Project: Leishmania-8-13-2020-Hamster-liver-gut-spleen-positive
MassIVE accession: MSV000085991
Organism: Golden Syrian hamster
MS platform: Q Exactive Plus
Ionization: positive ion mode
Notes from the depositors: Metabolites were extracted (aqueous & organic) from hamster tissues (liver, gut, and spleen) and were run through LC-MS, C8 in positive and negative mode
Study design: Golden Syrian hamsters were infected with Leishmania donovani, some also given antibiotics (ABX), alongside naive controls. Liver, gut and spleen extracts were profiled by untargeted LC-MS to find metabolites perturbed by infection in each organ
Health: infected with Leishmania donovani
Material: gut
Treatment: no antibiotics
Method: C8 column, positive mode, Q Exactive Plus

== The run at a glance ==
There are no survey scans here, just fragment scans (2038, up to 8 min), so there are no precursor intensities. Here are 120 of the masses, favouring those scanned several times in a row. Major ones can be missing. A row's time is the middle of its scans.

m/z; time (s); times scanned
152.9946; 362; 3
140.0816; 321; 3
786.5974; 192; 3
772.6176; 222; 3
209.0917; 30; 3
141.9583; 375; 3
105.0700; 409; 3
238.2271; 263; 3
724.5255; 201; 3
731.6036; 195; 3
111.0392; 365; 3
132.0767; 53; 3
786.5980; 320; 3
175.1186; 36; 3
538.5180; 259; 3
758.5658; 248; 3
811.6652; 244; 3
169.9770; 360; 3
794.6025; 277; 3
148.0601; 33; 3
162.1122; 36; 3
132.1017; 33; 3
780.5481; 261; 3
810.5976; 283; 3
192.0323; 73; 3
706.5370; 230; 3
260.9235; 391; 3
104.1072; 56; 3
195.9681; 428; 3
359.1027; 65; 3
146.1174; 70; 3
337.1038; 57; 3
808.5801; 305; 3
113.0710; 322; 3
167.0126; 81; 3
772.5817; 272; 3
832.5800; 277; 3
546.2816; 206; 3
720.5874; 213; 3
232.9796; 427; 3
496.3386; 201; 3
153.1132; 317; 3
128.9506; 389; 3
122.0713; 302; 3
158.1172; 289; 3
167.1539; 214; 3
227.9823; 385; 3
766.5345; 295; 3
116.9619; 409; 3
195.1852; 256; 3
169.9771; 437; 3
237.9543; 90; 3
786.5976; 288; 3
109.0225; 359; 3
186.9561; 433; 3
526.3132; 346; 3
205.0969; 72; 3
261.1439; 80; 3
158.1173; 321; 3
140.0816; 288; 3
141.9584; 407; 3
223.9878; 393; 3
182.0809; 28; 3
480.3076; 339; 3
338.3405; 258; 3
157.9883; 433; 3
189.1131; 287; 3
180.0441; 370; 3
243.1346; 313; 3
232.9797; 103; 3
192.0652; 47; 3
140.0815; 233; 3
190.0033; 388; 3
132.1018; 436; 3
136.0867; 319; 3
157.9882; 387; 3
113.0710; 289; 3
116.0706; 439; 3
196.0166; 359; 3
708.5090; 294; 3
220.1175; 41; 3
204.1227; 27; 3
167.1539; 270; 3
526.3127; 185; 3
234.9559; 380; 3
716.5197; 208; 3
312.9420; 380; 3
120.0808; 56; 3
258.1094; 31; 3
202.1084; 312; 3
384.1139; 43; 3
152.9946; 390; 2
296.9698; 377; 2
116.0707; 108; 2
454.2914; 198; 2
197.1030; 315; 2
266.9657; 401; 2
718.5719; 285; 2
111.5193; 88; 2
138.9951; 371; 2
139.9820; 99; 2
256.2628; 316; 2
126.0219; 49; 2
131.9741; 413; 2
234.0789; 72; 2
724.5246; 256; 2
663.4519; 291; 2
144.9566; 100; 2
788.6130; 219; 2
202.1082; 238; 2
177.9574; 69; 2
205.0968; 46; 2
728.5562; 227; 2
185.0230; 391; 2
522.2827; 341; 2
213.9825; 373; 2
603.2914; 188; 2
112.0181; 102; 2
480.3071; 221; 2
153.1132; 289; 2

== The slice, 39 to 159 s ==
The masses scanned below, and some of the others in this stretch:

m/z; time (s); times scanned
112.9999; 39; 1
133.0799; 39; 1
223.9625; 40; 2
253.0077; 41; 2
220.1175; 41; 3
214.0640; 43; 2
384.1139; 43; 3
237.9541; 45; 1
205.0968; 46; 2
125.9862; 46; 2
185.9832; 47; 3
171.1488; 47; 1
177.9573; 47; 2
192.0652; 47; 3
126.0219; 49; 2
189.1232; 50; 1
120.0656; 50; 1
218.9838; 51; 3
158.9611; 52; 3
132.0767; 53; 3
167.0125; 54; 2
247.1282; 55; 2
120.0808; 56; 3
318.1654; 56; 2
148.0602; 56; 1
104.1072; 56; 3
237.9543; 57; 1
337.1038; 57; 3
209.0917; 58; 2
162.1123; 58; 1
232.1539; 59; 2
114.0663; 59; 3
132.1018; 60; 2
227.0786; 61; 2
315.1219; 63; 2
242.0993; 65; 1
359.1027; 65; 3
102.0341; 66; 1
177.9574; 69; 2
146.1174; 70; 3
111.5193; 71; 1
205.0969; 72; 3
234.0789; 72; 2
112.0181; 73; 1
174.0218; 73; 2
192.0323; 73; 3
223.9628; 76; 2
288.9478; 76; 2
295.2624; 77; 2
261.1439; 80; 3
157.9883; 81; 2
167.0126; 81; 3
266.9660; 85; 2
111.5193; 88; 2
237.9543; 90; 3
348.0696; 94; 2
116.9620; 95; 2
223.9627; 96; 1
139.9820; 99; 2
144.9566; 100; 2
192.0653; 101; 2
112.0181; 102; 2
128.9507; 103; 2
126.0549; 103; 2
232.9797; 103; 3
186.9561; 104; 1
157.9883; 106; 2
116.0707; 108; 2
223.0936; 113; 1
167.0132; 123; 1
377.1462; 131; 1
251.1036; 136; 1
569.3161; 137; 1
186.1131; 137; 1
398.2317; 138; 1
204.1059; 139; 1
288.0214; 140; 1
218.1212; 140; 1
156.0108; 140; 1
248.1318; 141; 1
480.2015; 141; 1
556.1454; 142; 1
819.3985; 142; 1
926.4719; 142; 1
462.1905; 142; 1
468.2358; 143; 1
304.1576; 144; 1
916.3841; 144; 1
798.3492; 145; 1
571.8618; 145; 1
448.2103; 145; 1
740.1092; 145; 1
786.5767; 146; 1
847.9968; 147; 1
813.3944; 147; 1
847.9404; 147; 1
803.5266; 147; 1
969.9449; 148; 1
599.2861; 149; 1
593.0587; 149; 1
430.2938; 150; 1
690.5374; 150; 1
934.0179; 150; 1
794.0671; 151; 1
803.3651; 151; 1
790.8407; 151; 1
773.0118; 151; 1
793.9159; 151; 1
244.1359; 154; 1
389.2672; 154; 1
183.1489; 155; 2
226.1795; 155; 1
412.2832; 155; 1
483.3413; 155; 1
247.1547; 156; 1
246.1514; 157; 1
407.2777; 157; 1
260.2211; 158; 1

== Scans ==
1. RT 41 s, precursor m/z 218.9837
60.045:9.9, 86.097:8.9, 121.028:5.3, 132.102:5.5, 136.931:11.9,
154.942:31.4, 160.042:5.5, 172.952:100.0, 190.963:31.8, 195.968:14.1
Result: Likely inorganic or metal-containing ion. Confidence 0.80.

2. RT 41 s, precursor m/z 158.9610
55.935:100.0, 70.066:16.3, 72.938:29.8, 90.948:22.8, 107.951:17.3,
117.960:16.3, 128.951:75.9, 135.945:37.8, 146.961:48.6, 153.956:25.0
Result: Likely inorganic or metal-containing ion. Confidence 0.80.

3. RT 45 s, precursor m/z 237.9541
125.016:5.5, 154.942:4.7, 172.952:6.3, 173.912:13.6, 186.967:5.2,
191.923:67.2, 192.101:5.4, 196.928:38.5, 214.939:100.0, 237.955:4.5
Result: Likely inorganic or metal-containing ion. Confidence 0.80.

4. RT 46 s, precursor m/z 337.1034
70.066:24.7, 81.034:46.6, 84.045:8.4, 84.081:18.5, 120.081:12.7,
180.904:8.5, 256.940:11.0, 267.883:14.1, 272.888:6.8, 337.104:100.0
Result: Fragments with one fitting formula: 120.081 C8H10N+, 84.081 C5H10N+, 84.045 C4H6NO+, 81.034 C5H5O+, 70.066 C4H8N+. Often a marker: 120.081 (phenylalanine immonium), 84.081 (lysine or pipecolate immonium), 84.045 (glutamate or glutamine fragment); isomers are possible.

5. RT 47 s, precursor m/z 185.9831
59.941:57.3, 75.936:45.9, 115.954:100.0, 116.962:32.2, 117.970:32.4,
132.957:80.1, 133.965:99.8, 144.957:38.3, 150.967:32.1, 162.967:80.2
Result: Likely inorganic or metal-containing ion. Confidence 0.80.

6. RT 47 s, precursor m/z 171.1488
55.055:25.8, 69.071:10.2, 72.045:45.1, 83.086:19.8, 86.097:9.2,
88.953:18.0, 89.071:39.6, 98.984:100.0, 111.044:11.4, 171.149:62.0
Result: Composition C9H19N2O+; not identified further. This scan alone may not settle the call. Confidence 0.92.
Annotated peaks:
55.055 C4H7+
69.071 C5H9+
72.045 C3H6NO+
83.086 C6H11+
86.097 C5H12N+
89.071 C3H9N2O+
171.149 C9H19N2O+ precursor

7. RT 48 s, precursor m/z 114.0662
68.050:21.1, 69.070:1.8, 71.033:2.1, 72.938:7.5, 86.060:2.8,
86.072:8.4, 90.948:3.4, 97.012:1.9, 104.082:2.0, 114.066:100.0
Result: Composition C4H8N3O+; not identified further.

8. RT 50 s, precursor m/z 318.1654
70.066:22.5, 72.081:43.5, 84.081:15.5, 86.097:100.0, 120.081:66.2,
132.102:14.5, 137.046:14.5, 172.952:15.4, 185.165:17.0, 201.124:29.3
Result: Ion formula probably C13H24N3O6+. Confidence 0.65.
Annotated peaks:
70.066 C4H8N+
72.081 C4H10N+
84.081 C5H10N+
86.097 C5H12N+
120.081 C8H10N+
132.102 C6H14NO2+
185.165 C10H21N2O+
201.124 C9H17N2O3+

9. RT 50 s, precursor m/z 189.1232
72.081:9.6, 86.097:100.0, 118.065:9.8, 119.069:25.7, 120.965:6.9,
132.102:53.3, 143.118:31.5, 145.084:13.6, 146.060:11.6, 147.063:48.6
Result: [M+H]+ of C8H16N2O3; a weak lead is Gly-Ile, CCC(C)C(NC(=O)CN)C(=O)O or something close to it. Confidence 0.58. Class: Carboxylic acids and derivatives.
Annotated peaks:
72.081 C4H10N+
86.097 C5H12N+
118.065 C8H8N+
132.102 C6H14NO2+
143.118 C7H15N2O+

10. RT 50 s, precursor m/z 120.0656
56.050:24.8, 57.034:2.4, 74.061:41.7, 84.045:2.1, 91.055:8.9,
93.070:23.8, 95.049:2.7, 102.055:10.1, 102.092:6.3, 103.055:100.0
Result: Composition C4H10NO3+; not identified further.

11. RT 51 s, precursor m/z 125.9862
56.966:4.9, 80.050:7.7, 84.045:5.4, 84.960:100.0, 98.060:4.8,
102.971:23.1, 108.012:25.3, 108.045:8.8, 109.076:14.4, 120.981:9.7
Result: Probably not a sample metabolite as such: calcium adduct ion, CaC3H4NO2+. Confidence 0.65.

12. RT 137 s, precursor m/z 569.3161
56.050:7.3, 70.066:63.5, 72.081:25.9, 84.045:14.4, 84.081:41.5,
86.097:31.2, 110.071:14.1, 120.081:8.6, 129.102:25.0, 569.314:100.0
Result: Ranked ion formulas (unconfirmed): C27H45N4O9+, score 0.10. Fragments with one fitting formula: 120.081 C8H10N+, 110.071 C5H8N3+, 86.097 C5H12N+, 84.081 C5H10N+, 84.045 C4H6NO+, 72.081 C4H10N+, 70.066 C4H8N+, 56.050 C3H6N+. Often a marker: 110.071 (histidine immonium), 86.097 (leucine or isoleucine immonium), 84.081 (lysine or pipecolate immonium); isomers are possible.

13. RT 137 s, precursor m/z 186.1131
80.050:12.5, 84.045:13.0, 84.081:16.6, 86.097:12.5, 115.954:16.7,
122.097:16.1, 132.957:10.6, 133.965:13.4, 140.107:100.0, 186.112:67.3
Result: Ion C9H16NO3+, likely [M+H]+ of C9H15NO3; structure open. Confidence 0.83.
Annotated peaks:
80.050 C5H6N+
84.045 C4H6NO+
84.081 C5H10N+
86.097 C5H12N+
122.097 C8H12N+
140.107 C8H14NO+
186.112 C9H16NO3+ precursor

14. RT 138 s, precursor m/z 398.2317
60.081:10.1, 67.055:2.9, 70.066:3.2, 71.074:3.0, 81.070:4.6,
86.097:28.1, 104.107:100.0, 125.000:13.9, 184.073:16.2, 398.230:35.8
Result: Likely the lipid LPC 9:0 (C17H36NO7P, [M+H]+). Confidence 0.73.
Annotated peaks:
60.081 C3H10N+
81.070 C6H9+
86.097 C5H12N+
104.107 C5H14NO+
125.000 C2H6O4P+
184.073 C5H15NO4P+
398.230 C17H37NO7P+ precursor

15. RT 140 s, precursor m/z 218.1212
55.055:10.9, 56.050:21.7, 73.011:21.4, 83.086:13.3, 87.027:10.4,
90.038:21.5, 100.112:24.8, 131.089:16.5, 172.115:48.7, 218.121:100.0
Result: [M+H]+ of C10H19NO2S; best candidate, uncertain: 2-pentyl-1,3-thiazinane-4-carboxylic acid, CCCCCC1NC(C(=O)O)CCS1. Confidence 0.55. Class: Carboxylic acids and derivatives.
Candidates for C10H19NO2S [M+H]+, with the chance of each:
2-pentyl-1,3-thiazinane-4-carboxylic acid, CCCCCC1NC(C(=O)O)CCS1 0.55
2-pentan-2-yl-1,3-thiazinane-4-carboxylic acid, CCCC(C)C1NC(C(=O)O)CCS1 0.10
CC(C)CC1(C)NC(C(=O)O)CCS1 0.04
not listed 0.31
Annotated peaks:
55.055 C4H7+
56.050 C3H6N+
73.011 C3H5S+
83.086 C6H11+
87.027 C4H7S+
90.038 C3H8NS+
100.112 C6H14N+
131.089 C7H15S+
172.115 C9H18NS+
218.121 C10H20NO2S+ precursor

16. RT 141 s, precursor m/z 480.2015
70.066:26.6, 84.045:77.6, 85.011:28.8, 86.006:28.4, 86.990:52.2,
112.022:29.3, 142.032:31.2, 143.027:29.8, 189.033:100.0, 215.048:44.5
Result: Ion C19H34N3O9S+, likely [M+H]+ of C19H33N3O9S; structure open. Confidence 0.85. Class: Carboxylic acids and derivatives.
Annotated peaks:
70.066 C4H8N+
84.045 C4H6NO+
85.011 C4H5S+
86.006 C3H4NS+
86.990 C3H3OS+
112.022 C5H6NS+
142.032 C6H8NOS+
143.027 C5H7N2OS+
189.033 C6H9N2O3S+

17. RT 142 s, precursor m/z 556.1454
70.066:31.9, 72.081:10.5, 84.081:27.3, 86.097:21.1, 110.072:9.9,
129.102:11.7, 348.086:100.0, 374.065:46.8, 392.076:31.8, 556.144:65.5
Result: Fragments with one fitting formula: 110.072 C5H8N3+, 86.097 C5H12N+, 84.081 C5H10N+, 72.081 C4H10N+, 70.066 C4H8N+. Often a marker: 84.081 (lysine or pipecolate immonium), 70.066 (proline immonium); isomers are possible.

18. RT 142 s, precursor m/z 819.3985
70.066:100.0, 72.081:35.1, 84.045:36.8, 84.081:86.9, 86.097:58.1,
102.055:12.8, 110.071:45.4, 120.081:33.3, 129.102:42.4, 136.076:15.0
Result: Fragments with one fitting formula: 120.081 C8H10N+, 110.071 C5H8N3+, 102.055 C4H8NO2+, 86.097 C5H12N+, 84.081 C5H10N+, 84.045 C4H6NO+, 72.081 C4H10N+, 70.066 C4H8N+. Often a marker: 120.081 (phenylalanine immonium), 110.071 (histidine immonium), 86.097 (leucine or isoleucine immonium); isomers are possible.

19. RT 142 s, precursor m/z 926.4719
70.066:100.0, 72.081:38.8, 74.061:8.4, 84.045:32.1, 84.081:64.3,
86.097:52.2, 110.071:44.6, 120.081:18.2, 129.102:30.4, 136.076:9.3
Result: Fragments with one fitting formula: 120.081 C8H10N+, 110.071 C5H8N3+, 86.097 C5H12N+, 84.081 C5H10N+, 84.045 C4H6NO+, 74.061 C3H8NO+, 72.081 C4H10N+, 70.066 C4H8N+. Often a marker: 120.081 (phenylalanine immonium), 110.071 (histidine immonium), 86.097 (leucine or isoleucine immonium); isomers are possible.

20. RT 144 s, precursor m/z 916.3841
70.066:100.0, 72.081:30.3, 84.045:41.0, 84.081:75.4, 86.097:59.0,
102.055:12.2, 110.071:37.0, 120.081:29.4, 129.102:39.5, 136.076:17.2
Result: Fragments with one fitting formula: 120.081 C8H10N+, 110.071 C5H8N3+, 102.055 C4H8NO2+, 86.097 C5H12N+, 84.081 C5H10N+, 84.045 C4H6NO+, 72.081 C4H10N+, 70.066 C4H8N+. Often a marker: 120.081 (phenylalanine immonium), 110.071 (histidine immonium), 86.097 (leucine or isoleucine immonium); isomers are possible.

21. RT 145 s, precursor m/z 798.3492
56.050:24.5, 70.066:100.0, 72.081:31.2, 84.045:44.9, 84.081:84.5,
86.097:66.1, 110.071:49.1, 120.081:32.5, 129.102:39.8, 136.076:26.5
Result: Fragments with one fitting formula: 120.081 C8H10N+, 110.071 C5H8N3+, 86.097 C5H12N+, 84.081 C5H10N+, 84.045 C4H6NO+, 72.081 C4H10N+, 70.066 C4H8N+, 56.050 C3H6N+. Often a marker: 120.081 (phenylalanine immonium), 110.071 (histidine immonium), 86.097 (leucine or isoleucine immonium); isomers are possible.

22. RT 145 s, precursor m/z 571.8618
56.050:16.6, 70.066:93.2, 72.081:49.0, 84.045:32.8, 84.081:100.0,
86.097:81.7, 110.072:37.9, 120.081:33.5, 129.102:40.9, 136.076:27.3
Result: Fragments with one fitting formula: 120.081 C8H10N+, 110.072 C5H8N3+, 86.097 C5H12N+, 84.081 C5H10N+, 84.045 C4H6NO+, 72.081 C4H10N+, 70.066 C4H8N+, 56.050 C3H6N+. Often a marker: 120.081 (phenylalanine immonium), 110.072 (histidine immonium), 84.081 (lysine or pipecolate immonium); isomers are possible.

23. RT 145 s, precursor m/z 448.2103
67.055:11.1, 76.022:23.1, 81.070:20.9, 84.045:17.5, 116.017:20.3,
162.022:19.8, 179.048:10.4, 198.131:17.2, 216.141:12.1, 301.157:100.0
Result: Ion C19H34N3O7S+, likely [M+H]+ of C19H33N3O7S; structure open. Confidence 0.87. Class: Carboxylic acids and derivatives. This scan alone may not settle the call.
Candidates for C19H33N3O7S [M+H]+, with the chance of each:
CCCCCCC(CC=O)SCC(NC(=O)CCC(N)C(=O)O)C(=O)NCC(=O)O 0.34
CCCCCCCC(C=O)SCC(NC(=O)CCC(N)C(=O)O)C(=O)NCC(=O)O (in silico) 0.03
not listed 0.63
Annotated peaks:
67.055 C5H7+
76.022 C2H6NS+
81.070 C6H9+
84.045 C4H6NO+
116.017 C4H6NOS+
162.022 C5H8NO3S+
198.131 C11H20NS+
216.141 C11H22NOS+
301.157 C14H25N2O3S+

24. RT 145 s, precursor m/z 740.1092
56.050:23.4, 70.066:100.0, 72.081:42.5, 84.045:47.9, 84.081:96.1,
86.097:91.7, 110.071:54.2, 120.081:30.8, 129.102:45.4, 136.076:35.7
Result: Fragments with one fitting formula: 120.081 C8H10N+, 110.071 C5H8N3+, 86.097 C5H12N+, 84.081 C5H10N+, 84.045 C4H6NO+, 72.081 C4H10N+, 70.066 C4H8N+, 56.050 C3H6N+. Often a marker: 120.081 (phenylalanine immonium), 110.071 (histidine immonium), 86.097 (leucine or isoleucine immonium); isomers are possible.

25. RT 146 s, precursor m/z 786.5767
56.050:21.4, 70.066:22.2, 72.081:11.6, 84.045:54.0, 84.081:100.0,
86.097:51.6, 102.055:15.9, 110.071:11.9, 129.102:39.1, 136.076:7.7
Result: Fragments with one fitting formula: 110.071 C5H8N3+, 102.055 C4H8NO2+, 86.097 C5H12N+, 84.081 C5H10N+, 84.045 C4H6NO+, 72.081 C4H10N+, 70.066 C4H8N+, 56.050 C3H6N+. Often a marker: 86.097 (leucine or isoleucine immonium), 84.081 (lysine or pipecolate immonium), 84.045 (glutamate or glutamine fragment); isomers are possible.

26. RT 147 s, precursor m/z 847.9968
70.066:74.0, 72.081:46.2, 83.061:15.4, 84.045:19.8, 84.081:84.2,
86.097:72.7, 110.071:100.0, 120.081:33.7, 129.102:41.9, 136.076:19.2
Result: Fragments with one fitting formula: 120.081 C8H10N+, 110.071 C5H8N3+, 86.097 C5H12N+, 84.081 C5H10N+, 84.045 C4H6NO+, 83.061 C4H7N2+, 72.081 C4H10N+, 70.066 C4H8N+. Often a marker: 120.081 (phenylalanine immonium), 110.071 (histidine immonium), 86.097 (leucine or isoleucine immonium); isomers are possible.

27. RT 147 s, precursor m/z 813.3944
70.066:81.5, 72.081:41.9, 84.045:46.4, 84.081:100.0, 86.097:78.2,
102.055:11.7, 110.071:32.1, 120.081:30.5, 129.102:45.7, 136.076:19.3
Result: Fragments with one fitting formula: 120.081 C8H10N+, 110.071 C5H8N3+, 102.055 C4H8NO2+, 86.097 C5H12N+, 84.081 C5H10N+, 84.045 C4H6NO+, 72.081 C4H10N+, 70.066 C4H8N+. Often a marker: 120.081 (phenylalanine immonium), 110.071 (histidine immonium), 86.097 (leucine or isoleucine immonium); isomers are possible.

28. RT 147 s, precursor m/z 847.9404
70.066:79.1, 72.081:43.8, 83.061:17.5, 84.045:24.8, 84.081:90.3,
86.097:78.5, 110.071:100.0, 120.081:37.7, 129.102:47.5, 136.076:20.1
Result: Fragments with one fitting formula: 120.081 C8H10N+, 110.071 C5H8N3+, 86.097 C5H12N+, 84.081 C5H10N+, 84.045 C4H6NO+, 83.061 C4H7N2+, 72.081 C4H10N+, 70.066 C4H8N+. Often a marker: 120.081 (phenylalanine immonium), 110.071 (histidine immonium), 86.097 (leucine or isoleucine immonium); isomers are possible.

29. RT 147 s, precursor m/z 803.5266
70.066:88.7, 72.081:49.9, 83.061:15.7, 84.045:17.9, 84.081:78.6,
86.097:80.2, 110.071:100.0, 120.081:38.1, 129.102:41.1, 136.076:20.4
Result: Fragments with one fitting formula: 120.081 C8H10N+, 110.071 C5H8N3+, 86.097 C5H12N+, 84.081 C5H10N+, 84.045 C4H6NO+, 83.061 C4H7N2+, 72.081 C4H10N+, 70.066 C4H8N+. Often a marker: 120.081 (phenylalanine immonium), 110.071 (histidine immonium), 86.097 (leucine or isoleucine immonium); isomers are possible.

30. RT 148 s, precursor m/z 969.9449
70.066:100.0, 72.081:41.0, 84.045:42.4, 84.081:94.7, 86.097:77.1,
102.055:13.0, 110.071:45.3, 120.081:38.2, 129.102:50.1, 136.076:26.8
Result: Fragments with one fitting formula: 120.081 C8H10N+, 110.071 C5H8N3+, 102.055 C4H8NO2+, 86.097 C5H12N+, 84.081 C5H10N+, 84.045 C4H6NO+, 72.081 C4H10N+, 70.066 C4H8N+. Often a marker: 120.081 (phenylalanine immonium), 110.071 (histidine immonium), 86.097 (leucine or isoleucine immonium); isomers are possible.

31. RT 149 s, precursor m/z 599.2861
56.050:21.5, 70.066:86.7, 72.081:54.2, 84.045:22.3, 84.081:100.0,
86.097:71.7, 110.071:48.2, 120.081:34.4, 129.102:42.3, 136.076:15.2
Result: Fragments with one fitting formula: 120.081 C8H10N+, 110.071 C5H8N3+, 86.097 C5H12N+, 84.081 C5H10N+, 84.045 C4H6NO+, 72.081 C4H10N+, 70.066 C4H8N+, 56.050 C3H6N+. Often a marker: 120.081 (phenylalanine immonium), 110.071 (histidine immonium), 84.081 (lysine or pipecolate immonium); isomers are possible.

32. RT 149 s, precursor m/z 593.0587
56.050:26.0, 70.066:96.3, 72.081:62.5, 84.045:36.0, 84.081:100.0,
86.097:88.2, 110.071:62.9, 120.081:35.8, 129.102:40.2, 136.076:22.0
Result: Ion formula probably C22H22ClN8O4S3+. Confidence 0.58.
Annotated peaks:
56.050 C3H6N+
70.066 C4H8N+
72.081 C4H10N+
84.045 C4H6NO+
84.081 C5H10N+
86.097 C5H12N+
110.071 C5H8N3+
120.081 C8H10N+
129.102 C6H13N2O+
136.076 C8H10NO+

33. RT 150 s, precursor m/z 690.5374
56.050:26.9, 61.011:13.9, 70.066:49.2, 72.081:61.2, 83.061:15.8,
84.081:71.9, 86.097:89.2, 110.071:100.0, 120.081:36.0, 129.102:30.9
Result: Fragments with one fitting formula: 120.081 C8H10N+, 110.071 C5H8N3+, 86.097 C5H12N+, 84.081 C5H10N+, 83.061 C4H7N2+, 72.081 C4H10N+, 70.066 C4H8N+, 56.050 C3H6N+. Often a marker: 120.081 (phenylalanine immonium), 110.071 (histidine immonium), 86.097 (leucine or isoleucine immonium); isomers are possible.

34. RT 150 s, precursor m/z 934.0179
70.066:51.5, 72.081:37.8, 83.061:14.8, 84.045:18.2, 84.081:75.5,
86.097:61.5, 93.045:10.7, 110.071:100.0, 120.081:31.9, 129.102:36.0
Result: Fragments with one fitting formula: 120.081 C8H10N+, 110.071 C5H8N3+, 93.045 C5H5N2+, 86.097 C5H12N+, 84.081 C5H10N+, 84.045 C4H6NO+, 83.061 C4H7N2+, 72.081 C4H10N+, 70.066 C4H8N+. Often a marker: 120.081 (phenylalanine immonium), 110.071 (histidine immonium), 86.097 (leucine or isoleucine immonium); isomers are possible.

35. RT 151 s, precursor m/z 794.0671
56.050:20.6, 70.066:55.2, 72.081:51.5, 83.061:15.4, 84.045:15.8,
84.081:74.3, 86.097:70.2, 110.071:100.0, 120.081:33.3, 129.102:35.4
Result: Fragments with one fitting formula: 120.081 C8H10N+, 110.071 C5H8N3+, 86.097 C5H12N+, 84.081 C5H10N+, 84.045 C4H6NO+, 83.061 C4H7N2+, 72.081 C4H10N+, 70.066 C4H8N+, 56.050 C3H6N+. Often a marker: 120.081 (phenylalanine immonium), 110.071 (histidine immonium), 86.097 (leucine or isoleucine immonium); isomers are possible.

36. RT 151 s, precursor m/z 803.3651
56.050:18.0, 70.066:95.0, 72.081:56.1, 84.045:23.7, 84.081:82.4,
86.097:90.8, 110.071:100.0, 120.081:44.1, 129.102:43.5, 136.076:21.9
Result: Fragments with one fitting formula: 120.081 C8H10N+, 110.071 C5H8N3+, 86.097 C5H12N+, 84.081 C5H10N+, 84.045 C4H6NO+, 72.081 C4H10N+, 70.066 C4H8N+, 56.050 C3H6N+. Often a marker: 120.081 (phenylalanine immonium), 110.071 (histidine immonium), 86.097 (leucine or isoleucine immonium); isomers are possible.

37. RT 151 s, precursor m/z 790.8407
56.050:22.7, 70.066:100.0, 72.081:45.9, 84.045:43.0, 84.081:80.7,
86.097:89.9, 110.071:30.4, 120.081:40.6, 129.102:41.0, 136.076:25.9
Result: Fragments with one fitting formula: 120.081 C8H10N+, 110.071 C5H8N3+, 86.097 C5H12N+, 84.081 C5H10N+, 84.045 C4H6NO+, 72.081 C4H10N+, 70.066 C4H8N+, 56.050 C3H6N+. Often a marker: 120.081 (phenylalanine immonium), 110.071 (histidine immonium), 86.097 (leucine or isoleucine immonium); isomers are possible.

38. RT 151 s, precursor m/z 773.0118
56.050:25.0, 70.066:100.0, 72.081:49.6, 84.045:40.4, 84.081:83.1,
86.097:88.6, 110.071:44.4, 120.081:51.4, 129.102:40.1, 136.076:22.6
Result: Fragments with one fitting formula: 120.081 C8H10N+, 110.071 C5H8N3+, 86.097 C5H12N+, 84.081 C5H10N+, 84.045 C4H6NO+, 72.081 C4H10N+, 70.066 C4H8N+, 56.050 C3H6N+. Often a marker: 120.081 (phenylalanine immonium), 110.071 (histidine immonium), 86.097 (leucine or isoleucine immonium); isomers are possible.

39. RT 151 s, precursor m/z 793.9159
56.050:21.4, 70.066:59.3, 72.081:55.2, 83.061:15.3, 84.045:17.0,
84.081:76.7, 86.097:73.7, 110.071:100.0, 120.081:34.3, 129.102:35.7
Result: Fragments with one fitting formula: 120.081 C8H10N+, 110.071 C5H8N3+, 86.097 C5H12N+, 84.081 C5H10N+, 84.045 C4H6NO+, 83.061 C4H7N2+, 72.081 C4H10N+, 70.066 C4H8N+, 56.050 C3H6N+. Often a marker: 120.081 (phenylalanine immonium), 110.071 (histidine immonium), 86.097 (leucine or isoleucine immonium); isomers are possible.

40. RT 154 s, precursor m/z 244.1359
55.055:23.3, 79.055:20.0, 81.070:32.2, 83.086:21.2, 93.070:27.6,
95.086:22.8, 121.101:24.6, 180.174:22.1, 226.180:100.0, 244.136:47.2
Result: Ion C12H22NO2S+, likely [M+H]+ of C12H21NO2S; structure open. Confidence 0.82.
Candidates for C12H21NO2S [M+H]+, with the chance of each:
CCCCCC=CCC1NC(C(=O)O)CS1 (in silico) 0.18
not listed 0.82
Annotated peaks:
55.055 C4H7+
79.055 C6H7+
81.070 C6H9+
83.086 C6H11+
93.070 C7H9+
95.086 C7H11+
121.101 C9H13+
180.174 C12H22N+
244.136 C12H22NO2S+ precursor

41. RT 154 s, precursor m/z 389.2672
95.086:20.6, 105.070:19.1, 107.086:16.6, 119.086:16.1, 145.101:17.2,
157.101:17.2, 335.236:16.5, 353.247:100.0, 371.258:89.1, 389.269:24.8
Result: Precursor loses H2O to 371.258, 2 H2O to 353.247, 3 H2O to 335.236. Fragments with one fitting formula: 157.101 C12H13+, 145.101 C11H13+, 119.086 C9H11+, 107.086 C8H11+, 105.070 C8H9+, 95.086 C7H11+.

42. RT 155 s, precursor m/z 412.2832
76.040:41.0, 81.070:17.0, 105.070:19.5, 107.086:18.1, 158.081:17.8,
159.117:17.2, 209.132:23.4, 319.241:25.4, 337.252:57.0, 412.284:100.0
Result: Ion C26H38NO3+, likely [M+H-2H2O]+ of C26H41NO5; structure open. Confidence 0.89. Class: Steroids and steroid derivatives.
Annotated peaks:
76.040 C2H6NO2+
81.070 C6H9+
105.070 C8H9+
107.086 C8H11+
158.081 C7H12NO3+
159.117 C12H15+
209.132 C16H17+
319.241 C24H31+
337.252 C24H33O+
412.284 C26H38NO3+ precursor

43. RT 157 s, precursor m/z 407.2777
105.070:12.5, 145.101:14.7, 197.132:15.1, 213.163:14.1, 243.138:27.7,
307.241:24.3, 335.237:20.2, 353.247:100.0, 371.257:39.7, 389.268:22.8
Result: 3-alpha-7-beta-12-keto, C24H38O5, [M+H]+, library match (level 2). SMILES CC(CCC(=O)O)C1CCC2C3C(O)CC4CC(O)CCC4(C)C3CC(=O)C12C. Compound class: Lipids and lipid-like molecules / Steroids and steroid derivatives.
Annotated peaks:
105.070 C8H9+
145.101 C11H13+
197.132 C15H17+
213.163 C16H21+
307.241 C23H31+
335.237 C24H31O+
353.247 C24H33O2+
371.257 C24H35O3+
389.268 C24H37O4+

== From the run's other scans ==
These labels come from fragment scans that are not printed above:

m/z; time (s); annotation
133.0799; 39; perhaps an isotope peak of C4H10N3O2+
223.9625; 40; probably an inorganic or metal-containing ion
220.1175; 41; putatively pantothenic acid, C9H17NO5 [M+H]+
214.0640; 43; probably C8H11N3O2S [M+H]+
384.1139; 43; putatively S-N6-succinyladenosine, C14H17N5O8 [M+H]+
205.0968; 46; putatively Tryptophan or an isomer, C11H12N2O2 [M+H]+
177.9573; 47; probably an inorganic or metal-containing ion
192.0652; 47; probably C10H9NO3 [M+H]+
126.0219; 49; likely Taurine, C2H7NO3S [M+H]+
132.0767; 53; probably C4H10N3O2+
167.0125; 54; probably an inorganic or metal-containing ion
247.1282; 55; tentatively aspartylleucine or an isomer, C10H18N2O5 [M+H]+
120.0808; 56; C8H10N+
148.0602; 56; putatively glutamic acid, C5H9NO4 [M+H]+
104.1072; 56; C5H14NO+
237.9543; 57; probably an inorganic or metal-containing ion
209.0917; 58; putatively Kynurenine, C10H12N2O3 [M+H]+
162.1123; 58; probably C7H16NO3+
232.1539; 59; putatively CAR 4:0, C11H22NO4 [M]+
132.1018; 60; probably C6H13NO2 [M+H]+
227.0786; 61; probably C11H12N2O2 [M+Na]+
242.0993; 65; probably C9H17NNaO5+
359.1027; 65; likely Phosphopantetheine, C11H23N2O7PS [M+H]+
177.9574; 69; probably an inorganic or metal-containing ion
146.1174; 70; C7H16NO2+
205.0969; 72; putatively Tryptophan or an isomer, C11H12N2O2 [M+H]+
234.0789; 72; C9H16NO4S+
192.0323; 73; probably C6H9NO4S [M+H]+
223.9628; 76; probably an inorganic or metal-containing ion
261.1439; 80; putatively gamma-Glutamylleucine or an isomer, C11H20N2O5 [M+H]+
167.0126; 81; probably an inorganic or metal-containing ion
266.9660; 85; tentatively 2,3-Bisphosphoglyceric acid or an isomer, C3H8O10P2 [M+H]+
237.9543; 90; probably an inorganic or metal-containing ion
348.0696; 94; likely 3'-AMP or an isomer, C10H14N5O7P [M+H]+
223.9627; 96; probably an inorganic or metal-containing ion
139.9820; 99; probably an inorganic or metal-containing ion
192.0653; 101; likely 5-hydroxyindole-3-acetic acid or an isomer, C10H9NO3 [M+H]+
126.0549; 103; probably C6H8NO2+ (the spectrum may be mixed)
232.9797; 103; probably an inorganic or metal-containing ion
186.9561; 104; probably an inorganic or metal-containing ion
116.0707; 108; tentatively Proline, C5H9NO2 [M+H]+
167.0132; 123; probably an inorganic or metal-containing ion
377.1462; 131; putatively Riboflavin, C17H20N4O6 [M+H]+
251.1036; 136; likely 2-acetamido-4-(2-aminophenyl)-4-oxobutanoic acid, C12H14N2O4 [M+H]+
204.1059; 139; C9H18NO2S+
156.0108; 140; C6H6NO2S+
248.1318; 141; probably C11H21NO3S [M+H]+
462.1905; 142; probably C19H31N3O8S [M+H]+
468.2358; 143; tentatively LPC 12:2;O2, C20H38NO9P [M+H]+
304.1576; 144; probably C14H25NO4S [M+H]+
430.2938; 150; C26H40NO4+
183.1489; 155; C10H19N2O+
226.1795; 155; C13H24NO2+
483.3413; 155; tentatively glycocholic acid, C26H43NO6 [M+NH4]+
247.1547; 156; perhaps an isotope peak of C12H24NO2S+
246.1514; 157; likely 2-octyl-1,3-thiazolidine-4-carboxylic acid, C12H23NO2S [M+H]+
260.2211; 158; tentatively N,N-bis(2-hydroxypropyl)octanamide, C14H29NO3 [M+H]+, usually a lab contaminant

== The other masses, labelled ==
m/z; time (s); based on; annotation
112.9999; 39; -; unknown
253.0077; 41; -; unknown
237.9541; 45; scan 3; probably an inorganic or metal-containing ion
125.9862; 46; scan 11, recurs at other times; probably a calcium adduct ion (perhaps background, or a peak's tail)
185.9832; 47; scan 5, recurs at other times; probably an inorganic or metal-containing ion (perhaps background, or a peak's tail)
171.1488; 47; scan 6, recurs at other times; probably C9H19N2O+ (perhaps background, or a peak's tail)
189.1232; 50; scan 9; tentatively Gly-Ile or an isomer, C8H16N2O3 [M+H]+
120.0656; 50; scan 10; probably C4H10NO3+
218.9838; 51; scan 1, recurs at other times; probably an inorganic or metal-containing ion (perhaps background, or a peak's tail)
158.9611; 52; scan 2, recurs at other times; probably an inorganic or metal-containing ion (perhaps background, or a peak's tail)
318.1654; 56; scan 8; tentatively C13H24N3O6+
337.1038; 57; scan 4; unknown
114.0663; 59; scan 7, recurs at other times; probably C4H8N3O+ (perhaps background, or a peak's tail)
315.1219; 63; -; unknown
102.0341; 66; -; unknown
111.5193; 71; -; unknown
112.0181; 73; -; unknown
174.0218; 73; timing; probably [M+H-H2O]+ of the molecule that gives 192.0323 (C6H9NO4S)
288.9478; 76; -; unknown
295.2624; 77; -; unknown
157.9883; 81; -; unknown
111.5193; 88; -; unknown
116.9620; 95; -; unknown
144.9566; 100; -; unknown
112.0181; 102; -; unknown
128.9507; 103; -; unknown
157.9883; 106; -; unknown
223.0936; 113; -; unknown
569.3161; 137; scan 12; unknown
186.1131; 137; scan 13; probably C9H15NO3 [M+H]+
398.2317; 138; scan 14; likely LPC 9:0, C17H36NO7P [M+H]+, often an added standard
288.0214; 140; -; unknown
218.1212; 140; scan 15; tentatively 2-pentyl-1,3-thiazinane-4-carboxylic acid, C10H19NO2S [M+H]+
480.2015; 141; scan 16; probably C19H33N3O9S [M+H]+
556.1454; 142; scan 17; unknown
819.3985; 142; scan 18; unknown
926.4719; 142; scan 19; unknown
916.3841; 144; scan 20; unknown
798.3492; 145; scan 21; unknown
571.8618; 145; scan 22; unknown
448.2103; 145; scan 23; probably C19H33N3O7S [M+H]+
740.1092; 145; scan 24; unknown
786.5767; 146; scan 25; unknown
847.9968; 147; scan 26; unknown
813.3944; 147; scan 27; unknown
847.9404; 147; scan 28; unknown
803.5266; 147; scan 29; unknown
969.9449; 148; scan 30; unknown
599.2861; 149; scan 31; unknown
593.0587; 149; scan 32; tentatively C22H22ClN8O4S3+
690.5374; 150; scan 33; unknown
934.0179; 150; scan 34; unknown
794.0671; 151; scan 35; unknown
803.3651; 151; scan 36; unknown
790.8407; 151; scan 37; unknown
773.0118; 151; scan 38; unknown
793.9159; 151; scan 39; unknown
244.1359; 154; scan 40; probably C12H21NO2S [M+H]+
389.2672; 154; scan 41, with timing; probably [M+H-H2O]+ of the molecule that gives 407.2777 (putatively 3-alpha-7-beta-12-keto)
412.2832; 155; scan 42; probably C26H41NO5 [M+H-2H2O]+
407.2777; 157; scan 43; putatively 3-alpha-7-beta-12-keto, C24H38O5 [M+H]+

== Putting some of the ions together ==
- At 73 s, 2 masses probably come from one molecule, C6H9NO4S: 192.0323 [M+H]+ and 174.0218 [M+H-H2O]+.
- At 157 s, 2 masses probably come from one molecule, putatively 3-alpha-7-beta-12-keto (C24H38O5): 407.2777 [M+H]+ and 389.2672 [M+H-H2O]+.